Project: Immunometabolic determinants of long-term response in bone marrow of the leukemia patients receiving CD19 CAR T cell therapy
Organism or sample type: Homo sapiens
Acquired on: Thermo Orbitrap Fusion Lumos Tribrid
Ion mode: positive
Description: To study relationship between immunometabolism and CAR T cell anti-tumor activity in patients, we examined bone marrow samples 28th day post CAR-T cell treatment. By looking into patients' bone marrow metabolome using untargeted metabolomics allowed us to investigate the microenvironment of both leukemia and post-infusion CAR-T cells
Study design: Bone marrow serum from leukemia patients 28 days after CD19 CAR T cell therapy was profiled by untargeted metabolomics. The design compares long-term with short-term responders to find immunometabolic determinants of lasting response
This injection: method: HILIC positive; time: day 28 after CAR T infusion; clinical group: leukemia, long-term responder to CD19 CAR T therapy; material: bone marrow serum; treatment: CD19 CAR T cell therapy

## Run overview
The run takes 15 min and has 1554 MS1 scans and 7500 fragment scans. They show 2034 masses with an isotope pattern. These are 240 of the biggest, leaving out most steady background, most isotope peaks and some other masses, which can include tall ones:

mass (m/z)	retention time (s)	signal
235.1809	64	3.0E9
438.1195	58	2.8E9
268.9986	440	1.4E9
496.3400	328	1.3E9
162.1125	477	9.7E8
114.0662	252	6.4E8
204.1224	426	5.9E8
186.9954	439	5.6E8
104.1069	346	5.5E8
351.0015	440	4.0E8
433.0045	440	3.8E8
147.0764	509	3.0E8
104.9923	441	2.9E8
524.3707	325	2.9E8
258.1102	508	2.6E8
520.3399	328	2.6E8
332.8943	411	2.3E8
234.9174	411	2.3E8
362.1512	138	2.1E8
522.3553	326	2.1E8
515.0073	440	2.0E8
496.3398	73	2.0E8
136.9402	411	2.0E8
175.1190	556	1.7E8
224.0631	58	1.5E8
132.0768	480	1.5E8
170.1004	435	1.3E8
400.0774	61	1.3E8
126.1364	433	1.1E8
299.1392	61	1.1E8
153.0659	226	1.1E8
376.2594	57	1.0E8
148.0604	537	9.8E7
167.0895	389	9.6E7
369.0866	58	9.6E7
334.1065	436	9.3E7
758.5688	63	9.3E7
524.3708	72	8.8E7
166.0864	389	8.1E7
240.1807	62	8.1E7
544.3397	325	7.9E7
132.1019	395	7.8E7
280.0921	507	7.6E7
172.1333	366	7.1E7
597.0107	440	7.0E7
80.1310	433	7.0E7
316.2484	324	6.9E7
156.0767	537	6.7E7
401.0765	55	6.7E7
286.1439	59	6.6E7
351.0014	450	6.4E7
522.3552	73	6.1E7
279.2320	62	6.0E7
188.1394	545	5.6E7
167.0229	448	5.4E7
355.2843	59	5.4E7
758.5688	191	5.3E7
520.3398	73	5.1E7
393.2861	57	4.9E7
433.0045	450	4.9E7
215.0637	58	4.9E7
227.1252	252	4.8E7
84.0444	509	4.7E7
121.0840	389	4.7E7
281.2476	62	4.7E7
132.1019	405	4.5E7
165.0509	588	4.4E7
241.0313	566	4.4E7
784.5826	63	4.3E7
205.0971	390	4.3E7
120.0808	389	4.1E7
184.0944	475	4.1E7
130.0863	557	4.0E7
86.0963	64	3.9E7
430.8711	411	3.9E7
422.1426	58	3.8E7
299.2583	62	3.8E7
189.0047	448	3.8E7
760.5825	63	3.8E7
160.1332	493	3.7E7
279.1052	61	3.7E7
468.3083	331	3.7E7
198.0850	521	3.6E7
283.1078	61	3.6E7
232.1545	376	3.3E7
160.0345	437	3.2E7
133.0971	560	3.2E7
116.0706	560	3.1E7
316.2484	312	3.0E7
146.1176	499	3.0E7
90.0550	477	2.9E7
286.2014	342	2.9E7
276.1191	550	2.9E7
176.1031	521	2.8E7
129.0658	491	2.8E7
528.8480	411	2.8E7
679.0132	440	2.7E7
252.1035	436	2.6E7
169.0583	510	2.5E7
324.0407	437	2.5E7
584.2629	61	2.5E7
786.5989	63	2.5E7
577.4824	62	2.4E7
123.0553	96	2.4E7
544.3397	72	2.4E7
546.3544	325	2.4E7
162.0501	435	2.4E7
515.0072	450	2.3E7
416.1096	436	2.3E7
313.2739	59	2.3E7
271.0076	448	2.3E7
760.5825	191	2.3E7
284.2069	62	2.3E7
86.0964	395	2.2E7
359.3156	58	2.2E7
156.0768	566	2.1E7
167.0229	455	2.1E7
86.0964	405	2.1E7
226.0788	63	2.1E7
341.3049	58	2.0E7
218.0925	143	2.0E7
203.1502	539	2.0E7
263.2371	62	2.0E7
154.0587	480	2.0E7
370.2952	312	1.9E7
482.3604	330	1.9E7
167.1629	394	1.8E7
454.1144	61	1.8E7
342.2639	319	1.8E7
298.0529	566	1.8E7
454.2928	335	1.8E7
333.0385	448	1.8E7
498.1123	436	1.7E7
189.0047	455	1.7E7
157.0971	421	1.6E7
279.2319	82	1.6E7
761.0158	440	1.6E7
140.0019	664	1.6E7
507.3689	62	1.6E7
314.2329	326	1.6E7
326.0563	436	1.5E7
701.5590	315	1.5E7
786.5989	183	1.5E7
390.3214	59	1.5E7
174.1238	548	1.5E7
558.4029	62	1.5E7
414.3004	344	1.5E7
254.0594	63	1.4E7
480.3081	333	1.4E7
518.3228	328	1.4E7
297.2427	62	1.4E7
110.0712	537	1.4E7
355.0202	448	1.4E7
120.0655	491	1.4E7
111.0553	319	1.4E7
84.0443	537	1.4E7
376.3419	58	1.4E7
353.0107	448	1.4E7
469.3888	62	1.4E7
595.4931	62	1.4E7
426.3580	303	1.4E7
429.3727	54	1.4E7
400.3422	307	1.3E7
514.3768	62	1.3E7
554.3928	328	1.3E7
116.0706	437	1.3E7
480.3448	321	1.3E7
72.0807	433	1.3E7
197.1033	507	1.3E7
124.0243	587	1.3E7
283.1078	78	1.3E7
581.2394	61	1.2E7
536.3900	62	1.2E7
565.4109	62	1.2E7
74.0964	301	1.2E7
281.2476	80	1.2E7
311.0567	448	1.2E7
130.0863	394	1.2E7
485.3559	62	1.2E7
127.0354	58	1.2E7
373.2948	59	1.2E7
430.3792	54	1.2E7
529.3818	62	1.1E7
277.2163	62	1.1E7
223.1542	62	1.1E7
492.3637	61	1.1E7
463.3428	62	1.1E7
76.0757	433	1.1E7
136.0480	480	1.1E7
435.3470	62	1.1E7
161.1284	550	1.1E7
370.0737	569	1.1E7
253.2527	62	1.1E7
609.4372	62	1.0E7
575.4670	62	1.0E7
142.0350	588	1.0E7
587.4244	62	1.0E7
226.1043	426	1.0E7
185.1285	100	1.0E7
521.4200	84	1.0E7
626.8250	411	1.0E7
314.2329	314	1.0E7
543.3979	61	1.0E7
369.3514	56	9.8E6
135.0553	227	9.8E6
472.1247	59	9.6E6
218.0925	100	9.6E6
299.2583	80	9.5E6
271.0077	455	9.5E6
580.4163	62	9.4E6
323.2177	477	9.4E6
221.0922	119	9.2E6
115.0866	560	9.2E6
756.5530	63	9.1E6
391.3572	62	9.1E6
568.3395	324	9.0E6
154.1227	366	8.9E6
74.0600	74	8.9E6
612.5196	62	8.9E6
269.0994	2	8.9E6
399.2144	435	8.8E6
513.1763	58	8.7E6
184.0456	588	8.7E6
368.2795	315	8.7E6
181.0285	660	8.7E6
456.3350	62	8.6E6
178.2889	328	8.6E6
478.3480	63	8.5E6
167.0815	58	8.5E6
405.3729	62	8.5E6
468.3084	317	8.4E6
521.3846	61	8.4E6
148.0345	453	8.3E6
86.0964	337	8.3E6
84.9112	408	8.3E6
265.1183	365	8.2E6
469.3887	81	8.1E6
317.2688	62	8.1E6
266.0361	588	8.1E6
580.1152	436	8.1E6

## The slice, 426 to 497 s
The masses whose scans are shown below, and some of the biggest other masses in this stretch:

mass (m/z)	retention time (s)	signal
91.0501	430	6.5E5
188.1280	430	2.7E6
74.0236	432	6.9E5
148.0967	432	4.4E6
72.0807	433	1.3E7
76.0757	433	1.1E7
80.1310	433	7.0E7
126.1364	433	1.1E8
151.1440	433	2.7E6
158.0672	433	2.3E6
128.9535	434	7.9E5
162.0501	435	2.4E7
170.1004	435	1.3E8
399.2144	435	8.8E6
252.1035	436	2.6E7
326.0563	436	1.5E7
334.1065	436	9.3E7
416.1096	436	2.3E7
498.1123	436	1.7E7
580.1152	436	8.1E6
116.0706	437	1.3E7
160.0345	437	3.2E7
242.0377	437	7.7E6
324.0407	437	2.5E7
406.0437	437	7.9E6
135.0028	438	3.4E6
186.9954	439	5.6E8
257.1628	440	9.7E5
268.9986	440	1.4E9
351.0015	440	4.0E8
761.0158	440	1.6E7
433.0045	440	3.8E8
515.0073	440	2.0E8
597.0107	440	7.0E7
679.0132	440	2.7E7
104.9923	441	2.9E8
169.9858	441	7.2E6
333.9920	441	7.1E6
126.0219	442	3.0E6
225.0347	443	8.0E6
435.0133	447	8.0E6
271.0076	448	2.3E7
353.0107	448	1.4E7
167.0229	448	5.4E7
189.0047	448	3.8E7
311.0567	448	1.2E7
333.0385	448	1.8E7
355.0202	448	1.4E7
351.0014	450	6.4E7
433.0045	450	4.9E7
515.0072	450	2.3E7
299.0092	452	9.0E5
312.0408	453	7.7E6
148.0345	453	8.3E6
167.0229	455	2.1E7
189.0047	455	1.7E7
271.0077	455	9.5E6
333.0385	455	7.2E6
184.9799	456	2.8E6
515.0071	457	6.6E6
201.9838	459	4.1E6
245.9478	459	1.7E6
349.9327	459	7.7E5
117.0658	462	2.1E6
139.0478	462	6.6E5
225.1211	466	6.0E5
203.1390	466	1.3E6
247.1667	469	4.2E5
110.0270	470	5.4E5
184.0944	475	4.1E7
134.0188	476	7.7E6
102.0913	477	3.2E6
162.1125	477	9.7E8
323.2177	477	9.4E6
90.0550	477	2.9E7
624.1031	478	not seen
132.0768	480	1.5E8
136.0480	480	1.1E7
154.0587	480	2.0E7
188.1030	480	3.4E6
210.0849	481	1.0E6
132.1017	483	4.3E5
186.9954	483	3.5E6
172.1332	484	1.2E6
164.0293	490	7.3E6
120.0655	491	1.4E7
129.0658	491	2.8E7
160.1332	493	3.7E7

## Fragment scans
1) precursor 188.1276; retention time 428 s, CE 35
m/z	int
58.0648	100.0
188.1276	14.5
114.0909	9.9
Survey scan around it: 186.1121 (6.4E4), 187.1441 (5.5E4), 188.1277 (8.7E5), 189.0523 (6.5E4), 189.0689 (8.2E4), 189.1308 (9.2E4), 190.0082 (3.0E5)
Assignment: Ion formula C9H18NO3+; adduct and structure open.
Peak assignments: 58.0648 C3H8N+ | 114.0909 C6H12NO+ | 188.1276 C9H18NO3+ (precursor)

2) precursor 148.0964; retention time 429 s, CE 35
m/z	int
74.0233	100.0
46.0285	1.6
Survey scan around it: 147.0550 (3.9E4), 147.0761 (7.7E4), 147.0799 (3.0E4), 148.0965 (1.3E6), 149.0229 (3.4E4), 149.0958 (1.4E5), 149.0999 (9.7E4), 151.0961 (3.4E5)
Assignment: Ion formula C6H14NO3+; adduct and structure open. Likely class: Carboxylic acids and derivatives.
Peak assignments: 74.0233 C2H4NO2+

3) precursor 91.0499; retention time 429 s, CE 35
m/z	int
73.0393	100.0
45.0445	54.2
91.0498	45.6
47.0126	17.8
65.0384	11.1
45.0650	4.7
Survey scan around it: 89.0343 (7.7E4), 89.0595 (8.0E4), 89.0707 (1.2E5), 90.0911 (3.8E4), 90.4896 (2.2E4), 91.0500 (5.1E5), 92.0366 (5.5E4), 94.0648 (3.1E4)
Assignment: C2H7N2O2+; most likely C2H6N2O2 as [M+H]+. No structure assigned.
Peak assignments: 47.0126 CH3O2+ | 73.0393 C2H5N2O+ | 91.0498 C2H7N2O2+ (precursor)
Ranked candidates for C2H6N2O2 [M+H]+: 2-hydrazinylacetic acid, NNCC(=O)O, p=10% | 2,2-dihydroxyethanimidamide, N=C(N)C(O)O, p=4% | none of these, p=86%

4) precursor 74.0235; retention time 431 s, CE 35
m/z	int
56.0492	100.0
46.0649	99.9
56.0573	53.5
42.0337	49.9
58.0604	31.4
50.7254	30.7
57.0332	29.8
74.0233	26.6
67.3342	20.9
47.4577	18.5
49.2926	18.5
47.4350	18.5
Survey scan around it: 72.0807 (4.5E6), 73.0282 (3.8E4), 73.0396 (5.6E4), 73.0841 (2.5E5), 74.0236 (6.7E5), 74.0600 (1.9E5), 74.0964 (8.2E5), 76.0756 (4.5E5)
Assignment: Elutes with scan 2, which has this ion among its fragments, so it may be a piece formed before the scan. Going by this scan only: Ion formula C2H4NO2+; adduct and structure open. Possibly formed in the source. The spectrum may be mixed.

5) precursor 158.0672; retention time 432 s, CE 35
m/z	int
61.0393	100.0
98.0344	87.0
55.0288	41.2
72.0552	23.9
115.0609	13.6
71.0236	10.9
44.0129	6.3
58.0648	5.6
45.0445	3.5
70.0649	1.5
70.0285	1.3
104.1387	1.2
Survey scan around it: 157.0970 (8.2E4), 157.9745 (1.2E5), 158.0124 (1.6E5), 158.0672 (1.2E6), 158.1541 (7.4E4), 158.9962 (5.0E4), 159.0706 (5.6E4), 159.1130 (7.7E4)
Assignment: C4H8N5O2+; most likely C4H7N5O2 as [M+H]+. No structure assigned.
Peak assignments: 44.0129 CH2NO+ | 55.0288 C2H3N2+ | 71.0236 C2H3N2O+ | 98.0344 C3H4N3O+
Ranked candidates for C4H7N5O2 [M+H]+: NC(=O)NC1N=CNC(=O)N1 (in silico), p=10% | NC(=O)NC1NC(=O)N=C1N (in silico), p=4% | O=C1NNC2NC(=O)NC2N1 (in silico), p=3% | none of these, p=83%

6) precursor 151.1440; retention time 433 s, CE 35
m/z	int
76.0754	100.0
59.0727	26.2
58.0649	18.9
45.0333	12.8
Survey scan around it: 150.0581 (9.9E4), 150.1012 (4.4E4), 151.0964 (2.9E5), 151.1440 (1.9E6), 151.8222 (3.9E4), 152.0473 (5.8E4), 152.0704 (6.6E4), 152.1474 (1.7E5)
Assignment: Ion formula C6H19N2O2+; adduct and structure open.
Peak assignments: 45.0333 C2H5O+ | 58.0649 C3H8N+ | 76.0754 C3H10NO+

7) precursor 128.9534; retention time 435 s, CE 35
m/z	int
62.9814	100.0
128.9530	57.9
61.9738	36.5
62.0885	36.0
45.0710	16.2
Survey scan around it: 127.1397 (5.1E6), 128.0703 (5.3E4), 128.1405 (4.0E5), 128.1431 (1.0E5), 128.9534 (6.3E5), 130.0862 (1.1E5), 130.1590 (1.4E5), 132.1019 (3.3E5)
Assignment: Reads as inorganic or metal-containing ion.

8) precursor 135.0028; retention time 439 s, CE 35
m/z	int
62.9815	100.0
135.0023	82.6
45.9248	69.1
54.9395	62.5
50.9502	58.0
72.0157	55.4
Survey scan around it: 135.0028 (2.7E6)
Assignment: Reads as inorganic or metal-containing ion.

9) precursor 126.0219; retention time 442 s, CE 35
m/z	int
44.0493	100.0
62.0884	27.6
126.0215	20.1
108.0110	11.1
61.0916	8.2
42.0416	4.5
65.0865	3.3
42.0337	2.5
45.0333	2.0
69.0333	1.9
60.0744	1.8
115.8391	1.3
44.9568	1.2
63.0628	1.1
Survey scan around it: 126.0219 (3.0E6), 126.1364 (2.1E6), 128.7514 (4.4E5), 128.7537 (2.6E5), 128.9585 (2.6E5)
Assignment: Taurine, NCCS(=O)(=O)O; C2H7NO3S, [M+H]+. No standard was run.
Peak assignments: 44.0493 C2H6N+ | 108.0110 C2H6NO2S+ | 126.0215 C2H8NO3S+ (precursor)
Ranked candidates for C2H7NO3S [M+H]+: Taurine, NCCS(=O)(=O)O, p=97% | none of these, p=3%

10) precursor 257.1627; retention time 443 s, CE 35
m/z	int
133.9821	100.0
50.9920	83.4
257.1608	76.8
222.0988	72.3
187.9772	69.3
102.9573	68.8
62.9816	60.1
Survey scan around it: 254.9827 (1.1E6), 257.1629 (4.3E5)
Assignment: Ion formula C14H22N2NaO+; adduct and structure open. Another ion of the same compound would help confirm this. Some main peaks are unassigned, so the spectrum may be mixed.

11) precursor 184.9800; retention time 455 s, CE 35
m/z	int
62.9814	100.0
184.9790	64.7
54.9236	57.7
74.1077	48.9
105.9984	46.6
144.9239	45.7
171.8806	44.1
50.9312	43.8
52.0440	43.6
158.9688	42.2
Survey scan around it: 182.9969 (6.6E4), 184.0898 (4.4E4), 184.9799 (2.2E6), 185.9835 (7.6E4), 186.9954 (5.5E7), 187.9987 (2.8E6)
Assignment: Reads as inorganic or metal-containing ion.

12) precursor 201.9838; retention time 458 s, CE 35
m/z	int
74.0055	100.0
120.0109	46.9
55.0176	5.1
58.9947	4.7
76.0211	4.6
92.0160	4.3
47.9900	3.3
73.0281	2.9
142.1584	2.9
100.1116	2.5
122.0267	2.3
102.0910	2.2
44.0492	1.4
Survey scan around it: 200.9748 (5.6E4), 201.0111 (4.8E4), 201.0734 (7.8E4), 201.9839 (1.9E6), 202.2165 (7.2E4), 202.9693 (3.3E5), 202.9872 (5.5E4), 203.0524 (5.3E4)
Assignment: Tentative: Cysteine-S-sulfate (C3H7NO5S2, [M+H]+), NC(CSS(=O)(=O)O)C(=O)O, or a close isomer.
Peak assignments: 55.0176 C3H3O+ | 73.0281 C3H5O2+ | 74.0055 C2H4NS+ | 92.0160 C2H6NOS+ | 120.0109 C3H6NO2S+

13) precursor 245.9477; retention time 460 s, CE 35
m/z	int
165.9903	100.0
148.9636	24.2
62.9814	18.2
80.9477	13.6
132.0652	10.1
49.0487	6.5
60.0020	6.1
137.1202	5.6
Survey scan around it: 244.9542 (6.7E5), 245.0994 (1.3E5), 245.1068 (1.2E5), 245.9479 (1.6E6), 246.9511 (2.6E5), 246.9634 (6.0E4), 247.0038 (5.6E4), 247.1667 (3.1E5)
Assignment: Appears at about the same time as scan 12, and together they fit one molecule, C3H7NO5S2, as [M+H]+ there and [M+2Na-H]+ here. From this scan alone: Mass differences fit SO3 to 165.9903.

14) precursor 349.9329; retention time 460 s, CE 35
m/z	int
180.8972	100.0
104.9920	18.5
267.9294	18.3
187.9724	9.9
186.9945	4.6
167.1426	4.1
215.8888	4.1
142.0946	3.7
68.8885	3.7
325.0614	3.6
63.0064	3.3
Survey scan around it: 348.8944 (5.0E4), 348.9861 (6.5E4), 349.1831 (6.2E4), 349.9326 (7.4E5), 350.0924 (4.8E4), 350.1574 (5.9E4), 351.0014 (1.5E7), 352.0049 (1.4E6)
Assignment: Reads as inorganic or metal-containing ion.

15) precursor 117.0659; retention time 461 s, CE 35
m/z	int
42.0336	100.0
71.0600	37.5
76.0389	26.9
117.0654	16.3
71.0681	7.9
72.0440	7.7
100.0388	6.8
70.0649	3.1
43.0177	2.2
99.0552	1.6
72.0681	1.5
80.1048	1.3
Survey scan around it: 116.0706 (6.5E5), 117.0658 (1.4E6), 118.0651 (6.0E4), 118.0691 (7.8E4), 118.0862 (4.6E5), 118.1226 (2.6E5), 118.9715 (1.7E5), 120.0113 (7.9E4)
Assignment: C4H9N2O2+; most likely C4H8N2O2 as [M+H]+. No structure assigned.
Peak assignments: 42.0336 C2H4N+ | 71.0600 C3H7N2+ | 72.0440 C3H6NO+ | 76.0389 C2H6NO2+ | 100.0388 C4H6NO2+ | 117.0654 C4H9N2O2+ (precursor)
Ranked candidates for C4H8N2O2 [M+H]+: 2-(1-aminoethylideneamino)acetic acid, CC(N)=NCC(=O)O, p=47% | none of these, p=53%

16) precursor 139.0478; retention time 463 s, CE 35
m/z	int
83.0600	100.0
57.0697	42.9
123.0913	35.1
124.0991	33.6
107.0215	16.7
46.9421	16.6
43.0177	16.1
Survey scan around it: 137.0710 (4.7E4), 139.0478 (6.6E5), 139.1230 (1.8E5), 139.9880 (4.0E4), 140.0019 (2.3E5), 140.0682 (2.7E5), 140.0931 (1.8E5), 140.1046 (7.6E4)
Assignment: Comes out with scan 15, and together they fit one molecule, C4H8N2O2, as [M+H]+ there and [M+Na]+ here. The ion is then C4H8N2NaO2+.
Peak assignments: 43.0177 C2H3O+ | 107.0215 C3H4N2NaO+

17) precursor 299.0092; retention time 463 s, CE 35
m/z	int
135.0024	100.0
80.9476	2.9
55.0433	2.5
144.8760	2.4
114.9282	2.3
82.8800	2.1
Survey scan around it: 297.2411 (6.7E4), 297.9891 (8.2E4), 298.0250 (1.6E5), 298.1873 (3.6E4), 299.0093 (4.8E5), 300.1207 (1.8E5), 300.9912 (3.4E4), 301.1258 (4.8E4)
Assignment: Formula candidates: C7H12N2O7PS+ 0.12.

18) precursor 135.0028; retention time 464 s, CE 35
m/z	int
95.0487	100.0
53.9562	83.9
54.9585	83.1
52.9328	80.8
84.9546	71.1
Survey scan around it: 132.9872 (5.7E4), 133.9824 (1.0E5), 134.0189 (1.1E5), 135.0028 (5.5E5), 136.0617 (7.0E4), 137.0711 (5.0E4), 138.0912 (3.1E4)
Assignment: Reads as inorganic or metal-containing ion.

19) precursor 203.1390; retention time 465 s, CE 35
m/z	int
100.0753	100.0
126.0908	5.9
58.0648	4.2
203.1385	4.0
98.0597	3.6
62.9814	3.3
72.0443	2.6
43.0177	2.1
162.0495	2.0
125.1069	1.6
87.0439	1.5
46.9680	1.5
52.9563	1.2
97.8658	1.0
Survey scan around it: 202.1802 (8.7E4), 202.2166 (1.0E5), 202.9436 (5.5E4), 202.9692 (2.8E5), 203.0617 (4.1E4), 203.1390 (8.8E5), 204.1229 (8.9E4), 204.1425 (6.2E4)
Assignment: Ion formula C9H19N2O3+; adduct and structure open. Likely class: Carboxylic acids and derivatives.
Peak assignments: 58.0648 C3H8N+ | 100.0753 C5H10NO+ | 126.0908 C7H12NO+ | 203.1385 C9H19N2O3+ (precursor)

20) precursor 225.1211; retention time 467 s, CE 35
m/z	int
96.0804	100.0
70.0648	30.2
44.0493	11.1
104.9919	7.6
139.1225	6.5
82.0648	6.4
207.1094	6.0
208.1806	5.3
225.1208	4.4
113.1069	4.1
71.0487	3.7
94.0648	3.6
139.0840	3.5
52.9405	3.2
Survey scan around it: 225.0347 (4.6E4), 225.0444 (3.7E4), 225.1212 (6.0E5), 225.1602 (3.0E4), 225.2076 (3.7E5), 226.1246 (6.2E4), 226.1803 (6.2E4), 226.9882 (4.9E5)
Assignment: Tentatively N-Acetylisoputreanine, CC(=O)NCCCNCCCC(=O)O (C9H18N2O3, [M+Na]+). Another ion of the same compound would help confirm this.
Peak assignments: 44.0493 C2H6N+ | 70.0648 C4H8N+ | 82.0648 C5H8N+ | 96.0804 C6H10N+ | 113.1069 C6H13N2+ | 139.1225 C8H15N2+ | 207.1094 C9H16N2NaO2+ | 225.1208 C9H18N2NaO3+ (precursor)

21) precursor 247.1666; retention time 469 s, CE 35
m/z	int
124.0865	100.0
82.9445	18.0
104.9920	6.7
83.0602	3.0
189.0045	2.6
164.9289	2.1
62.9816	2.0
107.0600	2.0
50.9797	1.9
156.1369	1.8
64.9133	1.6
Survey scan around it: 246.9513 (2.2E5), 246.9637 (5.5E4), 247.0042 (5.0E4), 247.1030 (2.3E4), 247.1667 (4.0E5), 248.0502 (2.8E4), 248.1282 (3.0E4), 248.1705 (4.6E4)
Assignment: Ion formula C12H19N6+; adduct and structure open.
Peak assignments: 124.0865 C6H10N3+

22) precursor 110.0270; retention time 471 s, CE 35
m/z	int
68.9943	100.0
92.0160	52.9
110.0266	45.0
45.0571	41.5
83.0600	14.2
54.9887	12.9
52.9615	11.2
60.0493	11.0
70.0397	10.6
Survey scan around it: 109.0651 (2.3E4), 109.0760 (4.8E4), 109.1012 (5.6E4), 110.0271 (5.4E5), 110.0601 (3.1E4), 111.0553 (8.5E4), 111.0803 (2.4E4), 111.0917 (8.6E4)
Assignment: Ion formula probably C2H8NO2S+.

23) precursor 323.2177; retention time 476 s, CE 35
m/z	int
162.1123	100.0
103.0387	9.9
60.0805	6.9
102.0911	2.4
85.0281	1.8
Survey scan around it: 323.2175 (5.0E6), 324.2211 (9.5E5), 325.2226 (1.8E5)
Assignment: Ion formula C14H31N2O6+; adduct and structure open.
Peak assignments: 60.0805 C3H10N+ | 103.0387 C4H7O3+ | 162.1123 C7H16NO3+

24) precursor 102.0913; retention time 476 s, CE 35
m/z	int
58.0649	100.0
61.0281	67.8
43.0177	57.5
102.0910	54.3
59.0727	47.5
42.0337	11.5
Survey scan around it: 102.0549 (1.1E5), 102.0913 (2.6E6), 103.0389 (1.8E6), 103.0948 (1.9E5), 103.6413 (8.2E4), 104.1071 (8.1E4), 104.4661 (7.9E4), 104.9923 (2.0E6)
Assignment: Ion formula C5H12NO+; adduct and structure open. Possibly formed in the source.
Peak assignments: 42.0337 C2H4N+ | 43.0177 C2H3O+ | 58.0649 C3H8N+ | 102.0910 C5H12NO+ (precursor)

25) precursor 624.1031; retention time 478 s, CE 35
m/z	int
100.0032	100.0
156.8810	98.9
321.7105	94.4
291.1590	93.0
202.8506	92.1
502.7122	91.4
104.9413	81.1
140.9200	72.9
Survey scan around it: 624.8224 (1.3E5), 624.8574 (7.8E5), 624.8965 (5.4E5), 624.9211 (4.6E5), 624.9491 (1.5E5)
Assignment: Reads as inorganic or metal-containing ion.

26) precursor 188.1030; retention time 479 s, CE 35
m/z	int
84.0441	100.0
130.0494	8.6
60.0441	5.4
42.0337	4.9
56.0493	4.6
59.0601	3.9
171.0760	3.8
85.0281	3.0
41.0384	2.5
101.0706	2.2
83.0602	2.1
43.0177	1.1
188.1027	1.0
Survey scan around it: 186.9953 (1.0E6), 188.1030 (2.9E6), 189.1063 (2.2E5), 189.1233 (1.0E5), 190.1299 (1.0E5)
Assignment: C7H14N3O3+; most likely C7H13N3O3 as [M+H]+. No structure assigned. Likely class: Carboxylic acids and derivatives.
Peak assignments: 42.0337 C2H4N+ | 56.0493 C3H6N+ | 60.0441 C2H6NO+ | 84.0441 C4H6NO+ | 130.0494 C5H8NO3+ | 188.1027 C7H14N3O3+ (precursor)
Ranked candidates for C7H13N3O3 [M+H]+: CC(=N)NC(=O)CCC(N)C(=O)O (in silico), p=16% | 5-amino-2-(1-aminoethylideneamino)-5-oxopentanoic acid, CC(N)=NC(CCC(N)=O)C(=O)O, p=6% | N-acetyl-2-aminopentanediamide, CC(=O)NC(=O)C(N)CCC(N)=O, p=5% | CC(=O)NC(CCC(=N)N)C(=O)O (in silico), p=4% | none of these, p=69%

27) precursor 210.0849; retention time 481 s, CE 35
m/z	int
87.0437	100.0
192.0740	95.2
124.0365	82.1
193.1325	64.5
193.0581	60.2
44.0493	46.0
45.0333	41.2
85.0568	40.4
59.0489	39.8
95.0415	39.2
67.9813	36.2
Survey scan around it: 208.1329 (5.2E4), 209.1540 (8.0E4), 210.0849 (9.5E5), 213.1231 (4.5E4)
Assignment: Elutes with scan 26, and together they fit one molecule, C7H13N3O3, as [M+H]+ there and [M+Na]+ here. The ion is then C7H13N3NaO3+.
Peak assignments: 44.0493 C2H6N+ | 45.0333 C2H5O+ | 59.0489 C3H7O+ | 87.0437 C4H7O2+ | 124.0365 C4H7NNaO2+ | 192.0740 C7H11N3NaO2+ | 193.0581 C7H10N2NaO3+

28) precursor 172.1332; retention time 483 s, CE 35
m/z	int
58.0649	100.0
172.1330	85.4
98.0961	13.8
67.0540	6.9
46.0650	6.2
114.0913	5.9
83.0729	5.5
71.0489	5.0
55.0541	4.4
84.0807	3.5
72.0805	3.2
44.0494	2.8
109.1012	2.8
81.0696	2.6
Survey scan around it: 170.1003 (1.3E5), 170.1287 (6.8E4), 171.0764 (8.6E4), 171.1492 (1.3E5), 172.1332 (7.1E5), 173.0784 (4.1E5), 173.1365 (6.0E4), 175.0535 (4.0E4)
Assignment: Ion formula C9H18NO2+; adduct and structure open.
Peak assignments: 46.0650 C2H8N+ | 55.0541 C4H7+ | 58.0649 C3H8N+ | 67.0540 C5H7+ | 71.0489 C4H7O+ | 98.0961 C6H12N+ | 114.0913 C6H12NO+ | 172.1330 C9H18NO2+ (precursor)

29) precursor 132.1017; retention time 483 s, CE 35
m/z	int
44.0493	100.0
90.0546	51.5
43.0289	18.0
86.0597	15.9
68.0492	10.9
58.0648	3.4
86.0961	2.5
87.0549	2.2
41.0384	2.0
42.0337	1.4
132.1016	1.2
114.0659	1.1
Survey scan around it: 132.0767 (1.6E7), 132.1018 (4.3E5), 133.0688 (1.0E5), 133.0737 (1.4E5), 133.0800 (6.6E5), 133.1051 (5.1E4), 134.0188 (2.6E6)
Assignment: C6H14NO2+; most likely C6H13NO2 as [M+H]+. No structure assigned.
Peak assignments: 44.0493 C2H6N+ | 68.0492 C4H6N+ | 86.0597 C4H8NO+ | 90.0546 C3H8NO2+ | 132.1016 C6H14NO2+ (precursor)
Ranked candidates for C6H13NO2 [M+H]+: 2-(propan-2-ylamino)propanoic acid, CC(C)NC(C)C(=O)O, p=18% | Leucine, CC(C)CC(N)C(=O)O, p=4% | none of these, p=78%

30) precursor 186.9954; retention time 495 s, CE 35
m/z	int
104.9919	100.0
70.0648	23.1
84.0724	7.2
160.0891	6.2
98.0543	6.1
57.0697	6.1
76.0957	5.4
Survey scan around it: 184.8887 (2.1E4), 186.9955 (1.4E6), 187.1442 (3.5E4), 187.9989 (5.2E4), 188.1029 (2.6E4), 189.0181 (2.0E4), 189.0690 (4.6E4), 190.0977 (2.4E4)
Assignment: No annotation.

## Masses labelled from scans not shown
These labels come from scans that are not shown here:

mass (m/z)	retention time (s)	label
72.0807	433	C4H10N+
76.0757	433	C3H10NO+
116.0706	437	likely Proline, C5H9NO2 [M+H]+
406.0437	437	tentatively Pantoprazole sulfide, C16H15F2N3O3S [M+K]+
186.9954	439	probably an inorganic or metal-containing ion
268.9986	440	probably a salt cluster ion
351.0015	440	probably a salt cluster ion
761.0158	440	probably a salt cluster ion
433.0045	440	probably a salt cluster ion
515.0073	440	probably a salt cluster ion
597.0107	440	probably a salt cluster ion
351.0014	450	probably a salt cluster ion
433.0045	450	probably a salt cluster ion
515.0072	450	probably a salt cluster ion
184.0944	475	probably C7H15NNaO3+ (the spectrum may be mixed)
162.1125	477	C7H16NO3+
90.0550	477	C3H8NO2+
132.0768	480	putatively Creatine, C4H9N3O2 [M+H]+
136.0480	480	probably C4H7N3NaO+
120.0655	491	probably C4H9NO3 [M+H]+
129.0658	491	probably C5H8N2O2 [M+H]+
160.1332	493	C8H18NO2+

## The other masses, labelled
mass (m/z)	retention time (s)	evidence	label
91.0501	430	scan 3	probably C2H6N2O2 [M+H]+
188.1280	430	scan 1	C9H18NO3+
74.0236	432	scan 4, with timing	C2H4NO2+, probably an in-source fragment of the molecule that gives 148.0967 (C6H14NO3+)
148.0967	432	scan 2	C6H14NO3+
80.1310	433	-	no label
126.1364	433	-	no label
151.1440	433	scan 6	C6H19N2O2+
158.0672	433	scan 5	probably C4H7N5O2 [M+H]+
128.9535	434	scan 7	probably an inorganic or metal-containing ion
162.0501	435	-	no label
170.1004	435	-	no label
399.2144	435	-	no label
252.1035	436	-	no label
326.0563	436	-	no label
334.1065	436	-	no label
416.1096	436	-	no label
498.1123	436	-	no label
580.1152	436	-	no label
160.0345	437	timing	probably [M+2Na-H]+ of the molecule that gives 116.0706 (likely Proline)
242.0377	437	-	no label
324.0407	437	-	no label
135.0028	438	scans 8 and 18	probably an inorganic or metal-containing ion
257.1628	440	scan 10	probably C14H22N2NaO+ (the spectrum may be mixed)
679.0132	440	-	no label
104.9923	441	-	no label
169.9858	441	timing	probably [M+2Na-H]+ of the molecule that gives 126.0219 (Taurine)
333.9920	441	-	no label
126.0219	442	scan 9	Taurine, C2H7NO3S [M+H]+
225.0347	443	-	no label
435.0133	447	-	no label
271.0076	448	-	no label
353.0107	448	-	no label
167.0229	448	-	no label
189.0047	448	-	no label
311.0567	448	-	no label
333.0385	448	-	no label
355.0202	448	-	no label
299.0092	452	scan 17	no label
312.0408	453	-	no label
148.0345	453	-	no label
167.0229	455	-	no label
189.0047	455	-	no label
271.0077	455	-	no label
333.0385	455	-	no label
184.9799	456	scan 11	probably an inorganic or metal-containing ion
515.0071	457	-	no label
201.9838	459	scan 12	tentatively Cysteine-S-sulfate or an isomer, C3H7NO5S2 [M+H]+
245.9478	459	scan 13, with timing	probably [M+2Na-H]+ of the molecule that gives 201.9838 (tentatively Cysteine-S-sulfate or an isomer)
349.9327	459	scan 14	probably an inorganic or metal-containing ion
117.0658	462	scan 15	probably C4H8N2O2 [M+H]+
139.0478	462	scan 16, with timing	probably [M+Na]+ of the molecule that gives 117.0658 (C4H8N2O2)
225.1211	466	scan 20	tentatively N-Acetylisoputreanine, C9H18N2O3 [M+Na]+
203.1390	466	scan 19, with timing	probably [M+H]+ of the molecule that gives 225.1211 (tentatively N-Acetylisoputreanine)
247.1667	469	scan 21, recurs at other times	C12H19N6+ (perhaps background, or a peak's tail)
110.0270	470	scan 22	tentatively C2H8NO2S+
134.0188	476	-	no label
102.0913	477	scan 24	C5H12NO+
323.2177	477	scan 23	C14H31N2O6+
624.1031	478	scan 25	probably an inorganic or metal-containing ion (not in the survey scan, so doubtful)
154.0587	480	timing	probably [M+Na]+ of the molecule that gives 132.0768 (putatively Creatine)
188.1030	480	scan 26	probably C7H13N3O3 [M+H]+
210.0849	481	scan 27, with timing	probably [M+Na]+ of the molecule that gives 188.1030 (C7H13N3O3)
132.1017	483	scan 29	probably C6H13NO2 [M+H]+
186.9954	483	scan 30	no label
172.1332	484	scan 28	C9H18NO2+
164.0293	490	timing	probably [M+2Na-H]+ of the molecule that gives 120.0655 (C4H9NO3)

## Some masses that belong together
- At 437 s, 2 masses probably come from one molecule, likely Proline (C5H9NO2): 116.0706 [M+H]+ and 160.0345 [M+2Na-H]+.
- At 442 s, 2 masses probably come from one molecule, Taurine (C2H7NO3S): 126.0219 [M+H]+ and 169.9858 [M+2Na-H]+.
- At 459 s, 2 masses probably come from one molecule, tentatively Cysteine-S-sulfate or an isomer (C3H7NO5S2): 201.9838 [M+H]+ and 245.9478 [M+2Na-H]+.
- At 462 s, 2 masses probably come from one molecule, C4H8N2O2: 117.0658 [M+H]+ and 139.0478 [M+Na]+.
- At 466 s, 2 masses probably come from one molecule, tentatively N-Acetylisoputreanine (C9H18N2O3): 225.1211 [M+Na]+ and 203.1390 [M+H]+.
- At 480 s, 2 masses probably come from one molecule, putatively Creatine (C4H9N3O2): 132.0768 [M+H]+ and 154.0587 [M+Na]+.
- At 480 s, 2 masses probably come from one molecule, C7H13N3O3: 188.1030 [M+H]+ and 210.0849 [M+Na]+.
- At 491 s, 2 masses probably come from one molecule, C4H9NO3: 120.0655 [M+H]+ and 164.0293 [M+2Na-H]+.